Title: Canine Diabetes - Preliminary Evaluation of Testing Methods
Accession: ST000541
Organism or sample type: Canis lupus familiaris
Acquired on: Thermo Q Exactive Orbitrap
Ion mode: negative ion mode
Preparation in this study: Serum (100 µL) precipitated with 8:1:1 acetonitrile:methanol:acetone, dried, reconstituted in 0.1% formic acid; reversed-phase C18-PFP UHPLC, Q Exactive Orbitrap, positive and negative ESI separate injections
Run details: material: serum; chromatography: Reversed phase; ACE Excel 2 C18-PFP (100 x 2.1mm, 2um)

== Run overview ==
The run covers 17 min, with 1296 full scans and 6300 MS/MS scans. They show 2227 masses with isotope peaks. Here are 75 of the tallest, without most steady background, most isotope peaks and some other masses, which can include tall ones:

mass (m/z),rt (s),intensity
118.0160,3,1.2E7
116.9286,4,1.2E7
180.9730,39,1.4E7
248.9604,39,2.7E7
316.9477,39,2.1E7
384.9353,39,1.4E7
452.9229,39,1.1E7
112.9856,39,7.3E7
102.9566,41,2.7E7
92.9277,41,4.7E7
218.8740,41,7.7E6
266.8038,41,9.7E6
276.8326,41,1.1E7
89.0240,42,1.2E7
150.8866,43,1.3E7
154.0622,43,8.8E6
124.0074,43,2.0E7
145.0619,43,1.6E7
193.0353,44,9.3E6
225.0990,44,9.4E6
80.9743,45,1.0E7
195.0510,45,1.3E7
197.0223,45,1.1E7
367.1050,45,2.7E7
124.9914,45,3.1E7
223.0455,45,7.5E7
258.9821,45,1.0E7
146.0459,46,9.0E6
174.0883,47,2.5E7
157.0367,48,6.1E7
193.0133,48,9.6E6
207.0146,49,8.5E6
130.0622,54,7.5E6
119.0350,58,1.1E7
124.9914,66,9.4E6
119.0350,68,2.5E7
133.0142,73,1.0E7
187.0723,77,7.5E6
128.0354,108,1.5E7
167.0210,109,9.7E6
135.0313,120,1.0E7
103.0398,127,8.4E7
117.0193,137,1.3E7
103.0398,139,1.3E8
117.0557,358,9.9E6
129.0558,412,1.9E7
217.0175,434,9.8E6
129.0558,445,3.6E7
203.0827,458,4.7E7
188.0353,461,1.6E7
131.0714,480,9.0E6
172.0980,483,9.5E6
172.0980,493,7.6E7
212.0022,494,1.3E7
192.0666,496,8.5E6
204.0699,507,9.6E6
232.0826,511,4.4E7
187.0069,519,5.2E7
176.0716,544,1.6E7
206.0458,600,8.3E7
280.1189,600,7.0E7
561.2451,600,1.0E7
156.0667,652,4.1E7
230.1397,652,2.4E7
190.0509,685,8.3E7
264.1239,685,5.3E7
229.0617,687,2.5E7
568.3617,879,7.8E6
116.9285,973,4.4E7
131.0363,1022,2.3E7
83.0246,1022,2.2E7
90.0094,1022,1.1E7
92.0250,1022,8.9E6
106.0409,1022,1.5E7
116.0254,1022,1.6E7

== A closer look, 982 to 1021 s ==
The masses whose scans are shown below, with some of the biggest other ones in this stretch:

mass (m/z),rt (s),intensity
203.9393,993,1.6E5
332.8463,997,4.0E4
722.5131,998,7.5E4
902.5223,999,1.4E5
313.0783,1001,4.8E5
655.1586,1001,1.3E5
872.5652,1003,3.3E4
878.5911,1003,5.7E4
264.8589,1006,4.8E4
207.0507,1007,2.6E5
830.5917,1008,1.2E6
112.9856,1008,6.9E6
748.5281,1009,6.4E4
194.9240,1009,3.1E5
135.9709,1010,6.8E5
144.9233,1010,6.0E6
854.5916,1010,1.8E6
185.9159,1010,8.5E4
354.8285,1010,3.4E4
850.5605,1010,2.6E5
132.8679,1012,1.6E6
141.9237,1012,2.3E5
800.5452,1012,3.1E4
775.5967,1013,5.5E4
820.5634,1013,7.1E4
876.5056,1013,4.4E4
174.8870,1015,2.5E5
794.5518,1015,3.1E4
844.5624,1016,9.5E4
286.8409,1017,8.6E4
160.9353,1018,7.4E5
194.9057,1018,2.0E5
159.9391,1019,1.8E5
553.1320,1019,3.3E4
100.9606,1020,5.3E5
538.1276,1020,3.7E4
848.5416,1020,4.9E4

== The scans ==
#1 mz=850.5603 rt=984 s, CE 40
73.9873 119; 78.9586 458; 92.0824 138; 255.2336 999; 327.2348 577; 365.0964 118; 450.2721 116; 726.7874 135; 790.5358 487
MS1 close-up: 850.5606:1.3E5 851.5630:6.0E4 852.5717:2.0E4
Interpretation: Level 3: PC 16:0_22:6 | C46H80NO8P | [M+HCOO]-. Double-bond positions are not determined.
Annotated peaks: 78.9586 = O3P- | 255.2336 = C16H31O2-

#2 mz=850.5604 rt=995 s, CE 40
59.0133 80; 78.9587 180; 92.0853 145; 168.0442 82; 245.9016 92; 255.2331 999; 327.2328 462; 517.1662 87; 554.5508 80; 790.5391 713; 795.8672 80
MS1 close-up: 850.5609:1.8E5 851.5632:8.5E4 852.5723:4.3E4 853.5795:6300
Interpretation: phosphatidylcholine; PC 16:0_22:6; C46H80NO8P; [M+HCOO]-.
Annotated peaks: 59.0133 = C2H3O2- | 78.9587 = O3P- | 255.2331 = C16H31O2- | 327.2328 = C22H31O2- | 554.5508 = C35H72NO3- | 790.5391 = C45H77NO8P- (loss of C2H4O2)

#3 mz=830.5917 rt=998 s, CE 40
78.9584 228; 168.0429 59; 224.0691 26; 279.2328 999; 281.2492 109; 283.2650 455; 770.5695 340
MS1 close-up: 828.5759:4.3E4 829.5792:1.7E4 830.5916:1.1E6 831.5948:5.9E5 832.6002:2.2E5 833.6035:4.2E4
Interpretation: Level 3: PC 18:0_18:2 | C44H84NO8P | [M+HCOO]-. Double-bond positions are not determined.
Annotated peaks: 78.9584 = O3P- | 168.0429 = C4H11NO4P- | 279.2328 = C18H31O2- | 281.2492 = C18H33O2- | 283.2650 = C18H35O2- | 770.5695 = C43H81NO8P- (loss of C2H4O2)

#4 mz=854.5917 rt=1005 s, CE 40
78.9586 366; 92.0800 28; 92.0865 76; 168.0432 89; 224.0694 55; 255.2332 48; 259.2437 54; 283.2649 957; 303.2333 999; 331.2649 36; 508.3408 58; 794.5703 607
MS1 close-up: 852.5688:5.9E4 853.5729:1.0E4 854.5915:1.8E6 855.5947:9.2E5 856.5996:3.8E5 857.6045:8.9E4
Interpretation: Lipid: PC 18:0_20:4 (C46H84NO8P, [M+HCOO]-).
Annotated peaks: 78.9586 = O3P- | 168.0432 = C4H11NO4P- | 224.0694 = C7H15NO5P- | 255.2332 = C16H31O2- | 259.2437 = C19H31- | 283.2649 = C18H35O2- | 303.2333 = C20H31O2- | 508.3408 = C25H51NO7P- | 794.5703 = C45H81NO8P- (loss of C2H4O2)

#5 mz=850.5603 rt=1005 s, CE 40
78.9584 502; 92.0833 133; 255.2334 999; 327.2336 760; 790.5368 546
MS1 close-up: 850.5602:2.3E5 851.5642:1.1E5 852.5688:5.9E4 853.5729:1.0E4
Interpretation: phosphatidylcholine; PC 16:0_22:6; C46H80NO8P; [M+HCOO]-.
Annotated peaks: 78.9584 = O3P- | 255.2334 = C16H31O2- | 327.2336 = C22H31O2-

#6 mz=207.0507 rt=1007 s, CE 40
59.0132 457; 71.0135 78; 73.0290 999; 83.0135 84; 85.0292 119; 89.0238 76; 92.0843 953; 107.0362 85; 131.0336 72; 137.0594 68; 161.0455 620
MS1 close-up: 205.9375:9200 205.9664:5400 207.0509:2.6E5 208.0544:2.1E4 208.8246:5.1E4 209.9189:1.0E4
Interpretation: Ion formula C7H11O7-; adduct and structure open.
Annotated peaks: 59.0132 = C2H3O2- | 71.0135 = C3H3O2- | 73.0290 = C3H5O2- | 83.0135 = C4H3O2- | 85.0292 = C4H5O2- | 89.0238 = C3H5O3- | 161.0455 = C6H9O5- (loss of CH2O2)

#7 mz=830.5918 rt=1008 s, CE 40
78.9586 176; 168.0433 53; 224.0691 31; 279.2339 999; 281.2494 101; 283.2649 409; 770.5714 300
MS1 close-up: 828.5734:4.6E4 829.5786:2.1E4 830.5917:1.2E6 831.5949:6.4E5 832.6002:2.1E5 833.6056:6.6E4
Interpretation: Lipid: PC 18:0_18:2 (C44H84NO8P, [M+HCOO]-).
Annotated peaks: 78.9586 = O3P- | 168.0433 = C4H11NO4P- | 279.2339 = C18H31O2- | 281.2494 = C18H33O2- | 283.2649 = C18H35O2- | 770.5714 = C43H81NO8P- (loss of C2H4O2)

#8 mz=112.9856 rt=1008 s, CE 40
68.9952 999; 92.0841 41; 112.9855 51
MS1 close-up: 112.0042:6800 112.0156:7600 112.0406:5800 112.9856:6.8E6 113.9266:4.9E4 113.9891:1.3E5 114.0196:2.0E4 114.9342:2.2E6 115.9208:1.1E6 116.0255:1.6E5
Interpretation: Ion C2F3O2-, likely [M-H]- of C2HF3O2; structure open.
Candidates for C2HF3O2 [M-H]-, with the chance of each: 0.20 Trifluoroacetic acid, O=C(O)C(F)(F)F | 0.06 2,2-difluoro-2-hydroxyacetyl fluoride, O=C(F)C(O)(F)F | 0.74 none of these
Annotated peaks: 68.9952 = CF3- (loss of CO2) | 112.9855 = precursor

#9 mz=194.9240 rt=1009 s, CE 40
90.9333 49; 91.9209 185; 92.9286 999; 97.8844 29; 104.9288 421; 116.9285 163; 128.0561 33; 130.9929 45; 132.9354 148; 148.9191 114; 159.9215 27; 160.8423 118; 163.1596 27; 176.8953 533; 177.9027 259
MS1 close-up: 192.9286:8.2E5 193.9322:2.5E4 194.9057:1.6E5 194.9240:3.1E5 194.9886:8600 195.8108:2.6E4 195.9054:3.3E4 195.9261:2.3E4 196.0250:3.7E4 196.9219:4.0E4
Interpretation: Reads as inorganic or metal-containing ion.

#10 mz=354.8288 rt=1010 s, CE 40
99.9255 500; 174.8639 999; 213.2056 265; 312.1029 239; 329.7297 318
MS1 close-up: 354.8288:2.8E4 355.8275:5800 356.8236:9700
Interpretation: Reads as inorganic or metal-containing ion.

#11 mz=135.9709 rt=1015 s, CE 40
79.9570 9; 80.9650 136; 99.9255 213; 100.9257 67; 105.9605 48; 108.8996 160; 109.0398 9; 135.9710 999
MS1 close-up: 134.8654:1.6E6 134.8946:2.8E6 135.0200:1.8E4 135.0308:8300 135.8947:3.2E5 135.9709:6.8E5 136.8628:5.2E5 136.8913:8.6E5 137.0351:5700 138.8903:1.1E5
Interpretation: Ion C2H2NO4S-, likely [M-H]- of C2H3NO4S; structure open.

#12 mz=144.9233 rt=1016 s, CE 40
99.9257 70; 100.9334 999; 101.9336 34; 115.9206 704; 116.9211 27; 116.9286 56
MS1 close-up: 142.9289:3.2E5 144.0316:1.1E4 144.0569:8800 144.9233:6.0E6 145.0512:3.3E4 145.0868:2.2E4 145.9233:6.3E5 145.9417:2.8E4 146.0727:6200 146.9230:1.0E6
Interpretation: Reads as inorganic or metal-containing ion.

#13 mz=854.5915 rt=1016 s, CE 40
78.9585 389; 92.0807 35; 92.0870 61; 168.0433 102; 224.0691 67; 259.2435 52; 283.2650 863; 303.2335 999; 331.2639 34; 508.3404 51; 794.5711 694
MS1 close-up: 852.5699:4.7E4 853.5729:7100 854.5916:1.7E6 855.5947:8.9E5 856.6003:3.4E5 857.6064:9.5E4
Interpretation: The fragments point to phosphatidylcholine: PC 18:0_20:4, C46H84NO8P, [M+HCOO]-. Chain lengths come from the fragments; sn-positions and double-bond positions are open.
Annotated peaks: 78.9585 = O3P- | 168.0433 = C4H11NO4P- | 224.0691 = C7H15NO5P- | 259.2435 = C19H31- | 283.2650 = C18H35O2- | 303.2335 = C20H31O2- | 508.3404 = C25H51NO7P- | 794.5711 = C45H81NO8P- (loss of C2H4O2)

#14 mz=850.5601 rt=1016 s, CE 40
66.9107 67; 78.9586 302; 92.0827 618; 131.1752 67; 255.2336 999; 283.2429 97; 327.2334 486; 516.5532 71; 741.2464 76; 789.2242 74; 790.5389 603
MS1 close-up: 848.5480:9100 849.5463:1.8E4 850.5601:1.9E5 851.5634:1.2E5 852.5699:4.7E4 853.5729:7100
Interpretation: Fragments are those of a phosphatidylcholine. Mass fits PC 16:0_22:6, C46H80NO8P, as [M+HCOO]-.
Annotated peaks: 78.9586 = O3P- | 255.2336 = C16H31O2- | 283.2429 = C21H31- | 327.2334 = C22H31O2- | 790.5389 = C45H77NO8P- (loss of C2H4O2)

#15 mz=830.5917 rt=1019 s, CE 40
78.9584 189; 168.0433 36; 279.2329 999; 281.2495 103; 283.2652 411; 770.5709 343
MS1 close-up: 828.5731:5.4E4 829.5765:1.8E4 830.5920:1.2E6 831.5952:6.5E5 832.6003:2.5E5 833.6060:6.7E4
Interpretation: Fragments are those of a phosphatidylcholine. Mass fits PC 18:0_18:2, C44H84NO8P, as [M+HCOO]-.
Annotated peaks: 78.9584 = O3P- | 279.2329 = C18H31O2- | 281.2495 = C18H33O2- | 283.2652 = C18H35O2- | 770.5709 = C43H81NO8P- (loss of C2H4O2)

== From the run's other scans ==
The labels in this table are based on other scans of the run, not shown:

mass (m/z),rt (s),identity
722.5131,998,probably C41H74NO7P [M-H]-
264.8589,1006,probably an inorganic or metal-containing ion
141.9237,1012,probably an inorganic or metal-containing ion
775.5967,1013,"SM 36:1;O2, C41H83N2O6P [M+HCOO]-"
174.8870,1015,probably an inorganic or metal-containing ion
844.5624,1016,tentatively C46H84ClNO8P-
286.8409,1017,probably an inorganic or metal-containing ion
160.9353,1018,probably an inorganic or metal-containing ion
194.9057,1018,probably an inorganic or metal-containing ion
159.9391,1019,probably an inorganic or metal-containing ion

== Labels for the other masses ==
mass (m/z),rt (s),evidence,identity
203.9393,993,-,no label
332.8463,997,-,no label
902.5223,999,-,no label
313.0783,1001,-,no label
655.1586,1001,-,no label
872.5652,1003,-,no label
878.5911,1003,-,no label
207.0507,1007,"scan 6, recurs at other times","C7H11O7- (perhaps background, or a peak's tail)"
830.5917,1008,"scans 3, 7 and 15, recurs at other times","PC 18:0_18:2, C44H84NO8P [M+HCOO]- (perhaps background, or a peak's tail)"
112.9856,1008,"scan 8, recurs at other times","probably C2HF3O2 [M-H]- (perhaps background, or a peak's tail)"
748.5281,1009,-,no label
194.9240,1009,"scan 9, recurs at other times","probably an inorganic or metal-containing ion (perhaps background, or a peak's tail)"
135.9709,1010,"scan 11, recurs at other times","probably C2H3NO4S [M-H]- (perhaps background, or a peak's tail)"
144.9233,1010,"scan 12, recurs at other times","probably an inorganic or metal-containing ion (perhaps background, or a peak's tail)"
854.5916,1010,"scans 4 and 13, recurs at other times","PC 18:0_20:4, C46H84NO8P [M+HCOO]- (perhaps background, or a peak's tail)"
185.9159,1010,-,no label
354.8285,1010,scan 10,probably an inorganic or metal-containing ion
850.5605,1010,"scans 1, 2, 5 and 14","PC 16:0_22:6, C46H80NO8P [M+HCOO]-"
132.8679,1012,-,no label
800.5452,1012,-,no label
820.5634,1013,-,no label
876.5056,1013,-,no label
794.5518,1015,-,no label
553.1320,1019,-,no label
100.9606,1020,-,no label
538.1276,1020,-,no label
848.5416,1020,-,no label